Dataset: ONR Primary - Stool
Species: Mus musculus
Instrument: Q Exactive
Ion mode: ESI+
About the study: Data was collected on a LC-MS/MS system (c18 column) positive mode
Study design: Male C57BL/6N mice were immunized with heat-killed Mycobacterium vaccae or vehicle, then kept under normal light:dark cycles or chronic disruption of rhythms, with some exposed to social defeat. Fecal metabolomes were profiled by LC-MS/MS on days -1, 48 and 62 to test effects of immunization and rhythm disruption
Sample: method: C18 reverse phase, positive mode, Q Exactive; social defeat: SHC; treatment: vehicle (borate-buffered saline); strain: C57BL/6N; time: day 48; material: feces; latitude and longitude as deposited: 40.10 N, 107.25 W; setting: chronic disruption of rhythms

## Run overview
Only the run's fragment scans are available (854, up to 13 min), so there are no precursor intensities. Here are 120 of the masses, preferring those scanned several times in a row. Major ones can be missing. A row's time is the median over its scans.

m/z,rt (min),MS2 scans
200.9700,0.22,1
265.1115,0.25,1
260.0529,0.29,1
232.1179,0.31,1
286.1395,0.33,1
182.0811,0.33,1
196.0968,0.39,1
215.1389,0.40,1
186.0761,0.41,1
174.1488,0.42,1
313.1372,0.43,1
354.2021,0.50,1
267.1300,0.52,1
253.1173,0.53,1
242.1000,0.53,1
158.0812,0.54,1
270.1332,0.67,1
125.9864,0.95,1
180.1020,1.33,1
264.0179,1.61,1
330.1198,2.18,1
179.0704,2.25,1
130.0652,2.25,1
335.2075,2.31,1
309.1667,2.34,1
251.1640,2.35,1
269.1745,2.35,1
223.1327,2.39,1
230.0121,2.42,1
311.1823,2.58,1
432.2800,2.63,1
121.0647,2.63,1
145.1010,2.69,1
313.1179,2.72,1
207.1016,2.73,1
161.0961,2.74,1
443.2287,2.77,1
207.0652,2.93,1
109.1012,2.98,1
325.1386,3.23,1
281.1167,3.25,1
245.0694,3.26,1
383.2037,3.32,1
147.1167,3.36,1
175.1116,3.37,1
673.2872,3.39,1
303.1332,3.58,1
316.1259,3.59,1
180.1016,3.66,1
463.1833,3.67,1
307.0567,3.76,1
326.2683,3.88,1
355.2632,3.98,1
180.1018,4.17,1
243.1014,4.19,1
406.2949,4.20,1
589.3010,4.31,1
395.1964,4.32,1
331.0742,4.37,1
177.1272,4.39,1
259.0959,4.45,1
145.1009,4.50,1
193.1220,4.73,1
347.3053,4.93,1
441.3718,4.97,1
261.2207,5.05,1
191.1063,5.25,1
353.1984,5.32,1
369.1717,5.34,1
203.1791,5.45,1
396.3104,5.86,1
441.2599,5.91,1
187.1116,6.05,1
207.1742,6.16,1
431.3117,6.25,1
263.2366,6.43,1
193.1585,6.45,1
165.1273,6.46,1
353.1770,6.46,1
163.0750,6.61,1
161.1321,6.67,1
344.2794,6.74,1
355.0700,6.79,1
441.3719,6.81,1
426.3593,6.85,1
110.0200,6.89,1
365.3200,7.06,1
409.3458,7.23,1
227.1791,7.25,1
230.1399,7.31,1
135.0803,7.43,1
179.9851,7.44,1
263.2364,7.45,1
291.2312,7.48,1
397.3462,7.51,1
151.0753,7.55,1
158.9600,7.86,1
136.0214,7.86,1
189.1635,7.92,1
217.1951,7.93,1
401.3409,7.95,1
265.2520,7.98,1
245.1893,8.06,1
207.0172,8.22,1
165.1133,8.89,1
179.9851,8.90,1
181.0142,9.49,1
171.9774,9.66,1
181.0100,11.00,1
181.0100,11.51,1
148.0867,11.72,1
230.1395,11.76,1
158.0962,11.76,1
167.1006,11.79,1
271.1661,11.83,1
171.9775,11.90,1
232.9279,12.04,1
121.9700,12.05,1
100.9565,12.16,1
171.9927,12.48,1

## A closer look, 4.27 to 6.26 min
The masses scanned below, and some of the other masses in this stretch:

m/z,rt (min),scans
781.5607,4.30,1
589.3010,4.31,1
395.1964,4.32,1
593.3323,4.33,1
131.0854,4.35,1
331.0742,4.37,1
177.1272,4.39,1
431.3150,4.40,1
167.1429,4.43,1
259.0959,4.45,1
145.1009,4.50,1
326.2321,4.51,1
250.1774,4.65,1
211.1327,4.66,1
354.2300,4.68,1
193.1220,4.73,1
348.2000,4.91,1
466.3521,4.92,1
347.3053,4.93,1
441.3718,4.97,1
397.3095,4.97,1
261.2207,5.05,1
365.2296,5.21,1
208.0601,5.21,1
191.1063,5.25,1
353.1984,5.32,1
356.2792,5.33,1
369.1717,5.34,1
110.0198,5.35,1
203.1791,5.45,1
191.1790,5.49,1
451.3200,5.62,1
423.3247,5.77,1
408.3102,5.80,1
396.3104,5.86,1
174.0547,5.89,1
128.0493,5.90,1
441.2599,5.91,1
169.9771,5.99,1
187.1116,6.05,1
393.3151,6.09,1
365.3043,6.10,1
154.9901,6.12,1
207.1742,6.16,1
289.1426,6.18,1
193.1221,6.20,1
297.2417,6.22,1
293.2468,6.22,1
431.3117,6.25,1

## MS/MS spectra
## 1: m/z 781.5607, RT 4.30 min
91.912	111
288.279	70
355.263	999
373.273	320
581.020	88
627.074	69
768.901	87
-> Ion formula C48H77O8+; adduct and structure open. Confidence 1.00.
Peak assignments:
355.263 C24H35O2+
373.273 C24H37O3+

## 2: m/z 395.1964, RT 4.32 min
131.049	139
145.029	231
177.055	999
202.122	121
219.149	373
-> Likely formula C23H26N2O4 ([M+H]+, ion C23H27N2O4+). Confidence 0.99.
Peak assignments:
131.049 C9H7O+
145.029 C9H5O2+
177.055 C10H9O3+
202.122 C13H16NO+ (C10H11NO3 lost)
219.149 C13H19N2O+ (C10H8O3 lost)
Ranked candidates for C23H26N2O4 [M+H]+:
COc1cc(C=CC(=O)N(CCCCN)C(=O)C=Cc2ccccc2)ccc1O (in silico), p=0.09
COc1cc(C=CC(O)=NCCCCNC(=O)C=Cc2ccccc2)ccc1O (in silico), p=0.05
none of these, p=0.86

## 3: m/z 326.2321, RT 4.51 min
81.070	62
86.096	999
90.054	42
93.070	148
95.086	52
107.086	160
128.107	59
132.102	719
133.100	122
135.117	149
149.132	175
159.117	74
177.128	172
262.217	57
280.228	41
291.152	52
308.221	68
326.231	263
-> Ion formula C18H32NO4+; adduct and structure open. Confidence 1.00.
Peak assignments:
81.070 C6H9+
86.096 C5H12N+
90.054 C3H8NO2+
93.070 C7H9+
95.086 C7H11+
107.086 C8H11+
128.107 C7H14NO+ (C11H18O3 lost)
132.102 C6H14NO2+ (C12H18O2 lost)
133.100 C10H13+ (C8H19NO4 lost)
135.117 C10H15+ (C8H17NO4 lost)
149.132 C11H17+ (C7H15NO4 lost)
159.117 C12H15+
177.128 C12H17O+ (C6H15NO3 lost)
262.217 C17H28NO+ (CH2O2 + H2O lost)
280.228 C17H30NO2+ (CH2O2 lost)
308.221 C18H30NO3+ (H2O lost)
326.231 C18H32NO4+ (precursor)
Ranked candidates for C18H31NO4 [M+H]+:
N-<9,10-dihydrojasmonoyl>-(S)-isoleucine, CCCCCC1C(=O)CCC1CC(=O)NC(C(=O)O)C(C)CC, p=0.21
none of these, p=0.79

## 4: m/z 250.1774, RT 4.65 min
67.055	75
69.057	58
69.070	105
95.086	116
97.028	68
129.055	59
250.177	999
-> Ion formula C13H25NNaO2+; adduct and structure open. This ion alone may not settle the call. Confidence 0.97.
Peak assignments:
67.055 C5H7+ (C8H18NNaO2 lost)
69.070 C5H9+ (C8H16NNaO2 lost)
95.086 C7H11+ (C6H14NNaO2 lost)
97.028 C5H5O2+
250.177 C13H25NNaO2+ (precursor)

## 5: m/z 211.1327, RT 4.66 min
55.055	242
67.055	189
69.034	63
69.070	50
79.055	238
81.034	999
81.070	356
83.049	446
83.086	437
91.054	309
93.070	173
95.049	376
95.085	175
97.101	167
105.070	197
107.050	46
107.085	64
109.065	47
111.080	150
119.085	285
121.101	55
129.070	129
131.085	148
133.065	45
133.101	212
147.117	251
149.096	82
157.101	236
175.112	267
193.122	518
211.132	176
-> Ion formula C12H19O3+; adduct and structure open. Confidence 1.00.
Peak assignments:
55.055 C4H7+ (C8H12O3 lost)
67.055 C5H7+ (C7H12O3 lost)
69.034 C4H5O+ (C8H14O2 lost)
69.070 C5H9+ (C7H10O3 lost)
79.055 C6H7+ (C6H12O3 lost)
81.034 C5H5O+ (C7H14O2 lost)
81.070 C6H9+ (C6H10O3 lost)
83.049 C5H7O+ (C7H12O2 lost)
83.086 C6H11+ (C6H8O3 lost)
91.054 C7H7+ (C5H12O3 lost)
93.070 C7H9+ (C5H10O3 lost)
95.049 C6H7O+ (C6H12O2 lost)
95.085 C7H11+ (C5H8O3 lost)
97.101 C7H13+ (C5H6O3 lost)
105.070 C8H9+ (C4H10O3 lost)
107.050 C7H7O+ (C5H12O2 lost)
107.085 C8H11+ (C4H8O3 lost)
109.065 C7H9O+ (C5H10O2 lost)
111.080 C7H11O+ (C5H8O2 lost)
119.085 C9H11+ (C3H8O3 lost)
121.101 C9H13+ (C3H6O3 lost)
129.070 C10H9+
131.085 C10H11+
133.065 C9H9O+
133.101 C10H13+ (C2H6O3 lost)
147.117 C11H15+ (CH2O2 + H2O lost)
149.096 C10H13O+ (C2H6O2 lost)
157.101 C12H13+ (3 H2O lost)
175.112 C12H15O+ (2 H2O lost)
193.122 C12H17O2+ (H2O lost)
211.132 C12H19O3+ (precursor)

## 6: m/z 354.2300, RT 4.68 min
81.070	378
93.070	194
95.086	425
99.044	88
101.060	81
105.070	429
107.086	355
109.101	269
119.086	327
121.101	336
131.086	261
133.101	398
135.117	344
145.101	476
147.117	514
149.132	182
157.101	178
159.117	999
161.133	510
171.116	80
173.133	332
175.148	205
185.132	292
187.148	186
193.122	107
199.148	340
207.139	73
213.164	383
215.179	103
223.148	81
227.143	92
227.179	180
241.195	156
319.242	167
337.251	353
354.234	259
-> Low-mass fragments fit 173.133 C13H17+, 161.133 C12H17+, 159.117 C12H15+, 149.132 C11H17+, 147.117 C11H15+, 145.101 C11H13+, 135.117 C10H15+, 133.101 C10H13+, 131.086 C10H11+, 121.101 C9H13+, 119.086 C9H11+, 109.101 C8H13+, 107.086 C8H11+, 105.070 C8H9+, 101.060 C5H9O2+, 99.044 C5H7O2+, 95.086 C7H11+, 93.070 C7H9+, 81.070 C6H9+.

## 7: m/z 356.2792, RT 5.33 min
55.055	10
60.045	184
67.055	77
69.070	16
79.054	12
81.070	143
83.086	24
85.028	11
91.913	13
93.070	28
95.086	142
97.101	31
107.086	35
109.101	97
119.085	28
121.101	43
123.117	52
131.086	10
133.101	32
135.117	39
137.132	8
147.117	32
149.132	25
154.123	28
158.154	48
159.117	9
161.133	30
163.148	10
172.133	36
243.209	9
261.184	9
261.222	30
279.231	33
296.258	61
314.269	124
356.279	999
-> Ion formula C20H38NO4+; adduct and structure open. Confidence 1.00.
Peak assignments:
55.055 C4H7+
60.045 C2H6NO+
67.055 C5H7+
69.070 C5H9+
79.054 C6H7+
81.070 C6H9+
83.086 C6H11+
85.028 C4H5O2+
93.070 C7H9+
95.086 C7H11+
97.101 C7H13+
107.086 C8H11+
109.101 C8H13+
119.085 C9H11+
121.101 C9H13+
123.117 C9H15+
131.086 C10H11+
133.101 C10H13+
135.117 C10H15+
137.132 C10H17+
147.117 C11H15+
149.132 C11H17+
154.123 C9H16NO+
158.154 C9H20NO+ (C11H18O3 lost)
159.117 C12H15+
161.133 C12H17+
163.148 C12H19+ (C8H19NO4 lost)
172.133 C9H18NO2+ (C11H20O2 lost)
261.184 C17H25O2+
261.222 C18H29O+
279.231 C18H31O2+ (C2H7NO2 lost)
296.258 C18H34NO2+ (C2H4O2 lost)
314.269 C18H36NO3+ (C2H2O lost)
356.279 C20H38NO4+ (precursor)

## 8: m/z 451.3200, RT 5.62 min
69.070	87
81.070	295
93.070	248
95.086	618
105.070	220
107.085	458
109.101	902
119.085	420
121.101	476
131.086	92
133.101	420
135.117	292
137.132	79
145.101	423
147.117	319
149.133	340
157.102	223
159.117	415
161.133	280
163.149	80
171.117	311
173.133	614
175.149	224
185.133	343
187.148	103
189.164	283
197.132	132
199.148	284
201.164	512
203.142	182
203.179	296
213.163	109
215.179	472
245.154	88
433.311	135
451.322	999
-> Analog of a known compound (CC(=CCCC(C)C1CCC2(C)C3=CCC4C(C)(C)C(=O)CCC4(C)C3CCC12C)C(=O)O); mass difference -4.0313, -H4. Formula C30H42O3, [M+H]+. Suggests four fewer hydrogens (two more double bonds or rings). The link is tentative.
Peak assignments:
69.070 C5H9+
81.070 C6H9+
93.070 C7H9+
95.086 C7H11+
105.070 C8H9+
107.085 C8H11+
109.101 C8H13+
119.085 C9H11+
121.101 C9H13+
131.086 C10H11+
133.101 C10H13+
135.117 C10H15+
137.132 C10H17+
145.101 C11H13+
147.117 C11H15+
149.133 C11H17+
157.102 C12H13+
159.117 C12H15+
161.133 C12H17+
163.149 C12H19+
171.117 C13H15+
173.133 C13H17+
175.149 C13H19+
185.133 C14H17+
187.148 C14H19+
189.164 C14H21+
197.132 C15H17+
199.148 C15H19+
201.164 C15H21+
203.142 C14H19O+
203.179 C15H23+
215.179 C16H23+
245.154 C16H21O2+
433.311 C30H41O2+ (H2O lost)
451.322 C30H43O3+ (precursor)

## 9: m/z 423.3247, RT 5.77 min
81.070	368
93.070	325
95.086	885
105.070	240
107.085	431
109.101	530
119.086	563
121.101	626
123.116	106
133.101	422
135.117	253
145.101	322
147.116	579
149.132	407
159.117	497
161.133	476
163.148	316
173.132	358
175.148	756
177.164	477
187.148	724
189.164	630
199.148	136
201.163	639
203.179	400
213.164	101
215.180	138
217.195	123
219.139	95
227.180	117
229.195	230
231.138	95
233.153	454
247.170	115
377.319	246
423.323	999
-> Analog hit: Ursolic acid | CC1CCC2(C(=O)O)CCC3(C)C(=CCC4C5(C)CCC(O)C(C)(C)C5CCC43C)C2C1C | [M+H-H2O]+ | delta -16.0313 | -CH4. That gives C29H43O2+. The link is tentative.
Peak assignments:
81.070 C6H9+
93.070 C7H9+
95.086 C7H11+
105.070 C8H9+
107.085 C8H11+
109.101 C8H13+
119.086 C9H11+
121.101 C9H13+
123.116 C9H15+
133.101 C10H13+
135.117 C10H15+
145.101 C11H13+
147.116 C11H15+
149.132 C11H17+
159.117 C12H15+
161.133 C12H17+
163.148 C12H19+
173.132 C13H17+
175.148 C13H19+
177.164 C13H21+
187.148 C14H19+
189.164 C14H21+
199.148 C15H19+
201.163 C15H21+
203.179 C15H23+
215.180 C16H23+
217.195 C16H25+
227.180 C17H23+ (C12H20O2 lost)
231.138 C15H19O2+ (C14H24 lost)
233.153 C15H21O2+ (C14H22 lost)
247.170 C16H23O2+ (C13H20 lost)
377.319 C28H41+ (CH2O2 lost)
423.323 C29H43O2+ (precursor)

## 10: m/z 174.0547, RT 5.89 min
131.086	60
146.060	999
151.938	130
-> Ion formula C10H8NO2+; adduct and structure open. Confidence 1.00.
Peak assignments:
146.060 C9H8NO+ (CO lost)
Ranked candidates:
(2-oxo-2,3-dihydro-1H-indol-3-yl)acetic acid, O=C(O)CC1C(O)=Nc2ccccc21 as [M+H-H2O]+, p=0.26
N-Phenylmaleimide, O=C1C=CC(=O)N1c1ccccc1 as [M+H]+, p=0.04
none of these, p=0.70

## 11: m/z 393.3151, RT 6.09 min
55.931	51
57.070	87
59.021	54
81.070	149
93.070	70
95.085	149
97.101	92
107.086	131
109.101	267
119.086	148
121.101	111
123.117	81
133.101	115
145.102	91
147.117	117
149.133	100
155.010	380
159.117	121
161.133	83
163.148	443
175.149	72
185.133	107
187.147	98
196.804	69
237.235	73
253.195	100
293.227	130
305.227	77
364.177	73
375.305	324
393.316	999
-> Best ion formula, uncertain: C28H41O+. Confidence 0.80.
Peak assignments:
57.070 C4H9+
81.070 C6H9+
93.070 C7H9+
95.085 C7H11+
97.101 C7H13+
107.086 C8H11+
109.101 C8H13+
119.086 C9H11+
121.101 C9H13+
123.117 C9H15+
133.101 C10H13+
145.102 C11H13+
147.117 C11H15+
149.133 C11H17+
159.117 C12H15+
161.133 C12H17+
163.148 C12H19+
175.149 C13H19+
185.133 C14H17+
187.147 C14H19+
253.195 C19H25+ (C9H16O lost)
293.227 C22H29+ (C6H12O lost)
305.227 C23H29+ (C5H12O lost)
375.305 C28H39+ (H2O lost)
393.316 C28H41O+ (precursor)
Ranked candidates:
C=C1CCC(O)CC1=CC=C1CCCC2(C)C1CCC2C(C)C=CC(C)(O)C(C)(C)O as [M+H-2H2O]+, p=0.10
C=C1CCC(C)CC1=CC=C1CCCC2(C)C1CCC2C(C)C=CC(=O)C1CC1 as [M+H]+, p=0.10
CCC#CC#CCC(C)C1CCC2C3CC=C4CC(O)CCC4(C)C3CCC12C as [M+H]+, p=0.03
none of these, p=0.77

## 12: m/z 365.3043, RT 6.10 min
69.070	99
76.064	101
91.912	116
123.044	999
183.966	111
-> Ion formula C23H41O3+; adduct and structure open. Confidence 0.91.
Peak assignments:
69.070 C5H9+
123.044 C7H7O2+
Ranked candidates for C23H40O3 [M+H]+:
3-(13-butoxytridecyl)benzene-1,2-diol, CCCCOCCCCCCCCCCCCCc1cccc(O)c1O, p=0.08
3-(10-heptoxydecyl)benzene-1,2-diol, CCCCCCCOCCCCCCCCCCc1cccc(O)c1O, p=0.08
3-(7-decoxyheptyl)benzene-1,2-diol, CCCCCCCCCCOCCCCCCCc1cccc(O)c1O, p=0.06
5-[(2R)-2-hydroxyheptadecyl]benzene-1,3-diol, CCCCCCCCCCCCCCCC(O)Cc1cc(O)cc(O)c1, p=0.05
CC(O)CCCCCCCCCCCCCCCc1cccc(O)c1O (in silico), p=0.03
none of these, p=0.70

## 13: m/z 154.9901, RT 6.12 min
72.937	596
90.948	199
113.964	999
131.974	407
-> Likely inorganic or metal-containing ion. Confidence 0.80.

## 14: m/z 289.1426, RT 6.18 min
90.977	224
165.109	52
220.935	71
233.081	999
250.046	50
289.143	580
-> Ion formula C17H21O4+; adduct and structure open. This scan alone may not settle the call. Confidence 0.94.
Peak assignments:
233.081 C13H13O4+ (C4H8 lost)
289.143 C17H21O4+ (precursor)
Ranked candidates for C17H20O4 [M+H]+:
2,6-dimethoxy-5-methyl-3-(3-methylbut-2-enyl)chromen-4-one, COc1ccc2oc(OC)c(CC=C(C)C)c(=O)c2c1C, p=0.08
CCCc1cc(=O)oc2cc(O)c3c(c12)OC(C)(C)CC3, p=0.05
CCc1cc(=O)oc2c3c(cc(OC)c12)OC(C)(C)CC3, p=0.05
none of these, p=0.82

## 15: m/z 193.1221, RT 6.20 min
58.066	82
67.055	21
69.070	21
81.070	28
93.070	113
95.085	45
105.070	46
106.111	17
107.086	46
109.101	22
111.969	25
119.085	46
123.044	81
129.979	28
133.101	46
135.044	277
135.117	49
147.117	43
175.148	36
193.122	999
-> Likely formula C12H16O2 ([M+H]+, ion C12H17O2+). Confidence 0.84.
Peak assignments:
67.055 C5H7+ (C7H10O2 lost)
69.070 C5H9+ (C7H8O2 lost)
81.070 C6H9+ (C6H8O2 lost)
93.070 C7H9+ (C5H8O2 lost)
95.085 C7H11+ (C5H6O2 lost)
105.070 C8H9+ (C4H8O2 lost)
107.086 C8H11+ (C4H6O2 lost)
109.101 C8H13+ (C4H4O2 lost)
119.085 C9H11+ (C3H6O2 lost)
123.044 C7H7O2+ (C5H10 lost)
133.101 C10H13+ (C2H4O2 lost)
135.044 C8H7O2+ (C4H10 lost)
135.117 C10H15+ (C2H2O2 lost)
147.117 C11H15+ (CH2O2 lost)
193.122 C12H17O2+ (precursor)

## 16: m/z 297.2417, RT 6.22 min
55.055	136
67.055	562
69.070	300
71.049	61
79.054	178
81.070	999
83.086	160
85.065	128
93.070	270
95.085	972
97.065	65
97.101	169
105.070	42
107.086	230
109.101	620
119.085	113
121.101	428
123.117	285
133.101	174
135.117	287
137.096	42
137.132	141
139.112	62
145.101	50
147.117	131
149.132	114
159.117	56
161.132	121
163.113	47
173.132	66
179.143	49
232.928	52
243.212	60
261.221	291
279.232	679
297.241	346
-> Tentatively the lipid FA 18:1;O2 (C18H34O4, [M+H-H2O]+). Confidence 0.55.
Peak assignments:
55.055 C4H7+
67.055 C5H7+
69.070 C5H9+
71.049 C4H7O+
79.054 C6H7+
81.070 C6H9+
83.086 C6H11+
85.065 C5H9O+
93.070 C7H9+
95.085 C7H11+
97.065 C6H9O+
97.101 C7H13+
105.070 C8H9+
107.086 C8H11+ (C10H22O3 lost)
109.101 C8H13+ (C10H20O3 lost)
119.085 C9H11+
121.101 C9H13+ (C9H20O3 lost)
123.117 C9H15+ (C9H18O3 lost)
133.101 C10H13+
135.117 C10H15+ (C8H18O3 lost)
137.096 C9H13O+ (C9H20O2 lost)
137.132 C10H17+ (C8H16O3 lost)
139.112 C9H15O+ (C9H18O2 lost)
145.101 C11H13+
147.117 C11H15+
149.132 C11H17+ (C7H16O3 lost)
159.117 C12H15+
161.132 C12H17+
179.143 C12H19O+ (C6H14O2 lost)
243.212 C18H27+ (3 H2O lost)
261.221 C18H29O+ (2 H2O lost)
279.232 C18H31O2+ (H2O lost)
297.241 C18H33O3+ (precursor)

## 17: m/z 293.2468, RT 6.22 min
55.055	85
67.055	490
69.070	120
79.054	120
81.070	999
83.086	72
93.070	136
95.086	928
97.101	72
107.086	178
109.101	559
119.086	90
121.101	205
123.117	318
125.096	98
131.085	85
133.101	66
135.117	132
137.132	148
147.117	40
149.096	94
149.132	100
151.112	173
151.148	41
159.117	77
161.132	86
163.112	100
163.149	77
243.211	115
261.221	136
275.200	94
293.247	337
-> Tentatively the lipid FA 18:3 methyl ester (C19H32O2, [M+H]+). Confidence 0.84.
Peak assignments:
55.055 C4H7+
67.055 C5H7+
69.070 C5H9+
79.054 C6H7+
81.070 C6H9+
83.086 C6H11+
93.070 C7H9+
95.086 C7H11+ (C12H22O2 lost)
97.101 C7H13+ (C12H20O2 lost)
107.086 C8H11+ (C11H22O2 lost)
109.101 C8H13+ (C11H20O2 lost)
119.086 C9H11+ (C10H22O2 lost)
121.101 C9H13+ (C10H20O2 lost)
123.117 C9H15+ (C10H18O2 lost)
125.096 C8H13O+ (C11H20O lost)
131.085 C10H11+
133.101 C10H13+ (C9H20O2 lost)
135.117 C10H15+ (C9H18O2 lost)
137.132 C10H17+ (C9H16O2 lost)
147.117 C11H15+ (C8H18O2 lost)
149.096 C10H13O+ (C9H20O lost)
149.132 C11H17+ (C8H16O2 lost)
151.112 C10H15O+ (C9H18O lost)
151.148 C11H19+ (C8H14O2 lost)
159.117 C12H15+
161.132 C12H17+ (C7H16O2 lost)
163.112 C11H15O+ (C8H18O lost)
163.149 C12H19+ (C7H14O2 lost)
243.211 C18H27+
261.221 C18H29O+ (CH4O lost)
293.247 C19H33O2+ (precursor)

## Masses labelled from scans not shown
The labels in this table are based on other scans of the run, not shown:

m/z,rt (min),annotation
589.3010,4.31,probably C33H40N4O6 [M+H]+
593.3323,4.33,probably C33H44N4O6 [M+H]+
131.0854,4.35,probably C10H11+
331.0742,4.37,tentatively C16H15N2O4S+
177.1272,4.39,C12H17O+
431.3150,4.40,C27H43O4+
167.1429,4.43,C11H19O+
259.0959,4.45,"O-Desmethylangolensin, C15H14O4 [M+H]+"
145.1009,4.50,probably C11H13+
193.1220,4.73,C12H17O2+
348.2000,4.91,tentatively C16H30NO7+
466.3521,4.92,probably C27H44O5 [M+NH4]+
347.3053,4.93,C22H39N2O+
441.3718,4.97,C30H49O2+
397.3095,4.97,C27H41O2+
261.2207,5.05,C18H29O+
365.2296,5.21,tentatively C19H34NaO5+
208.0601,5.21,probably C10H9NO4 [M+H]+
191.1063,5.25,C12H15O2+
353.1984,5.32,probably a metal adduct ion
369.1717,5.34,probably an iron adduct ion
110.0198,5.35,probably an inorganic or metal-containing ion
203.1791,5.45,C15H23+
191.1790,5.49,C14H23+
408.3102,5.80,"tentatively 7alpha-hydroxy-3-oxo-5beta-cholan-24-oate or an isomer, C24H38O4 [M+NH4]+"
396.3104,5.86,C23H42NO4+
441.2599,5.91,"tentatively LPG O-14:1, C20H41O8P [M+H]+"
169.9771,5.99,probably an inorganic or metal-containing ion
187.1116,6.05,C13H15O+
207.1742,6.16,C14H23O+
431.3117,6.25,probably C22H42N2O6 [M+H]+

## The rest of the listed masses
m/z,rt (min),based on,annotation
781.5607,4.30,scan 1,C48H77O8+
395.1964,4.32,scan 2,probably C23H26N2O4 [M+H]+
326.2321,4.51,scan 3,C18H32NO4+
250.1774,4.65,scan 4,probably C13H25NNaO2+
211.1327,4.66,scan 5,C12H19O3+
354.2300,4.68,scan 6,not assigned
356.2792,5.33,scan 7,C20H38NO4+
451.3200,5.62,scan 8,probably C30H42O3 [M+H]+
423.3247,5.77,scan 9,C29H43O2+
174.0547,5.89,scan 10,C10H8NO2+
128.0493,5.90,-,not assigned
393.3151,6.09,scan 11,tentatively C28H41O+
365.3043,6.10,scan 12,C23H41O3+
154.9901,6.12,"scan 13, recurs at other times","probably an inorganic or metal-containing ion (perhaps background, or a peak's tail)"
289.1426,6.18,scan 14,probably C17H21O4+
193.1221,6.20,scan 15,probably C12H16O2 [M+H]+
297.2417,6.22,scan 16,"tentatively FA 18:1;O2, C18H34O4 [M+H-H2O]+"
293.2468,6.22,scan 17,"tentatively FA 18:3 methyl ester, C19H32O2 [M+H]+"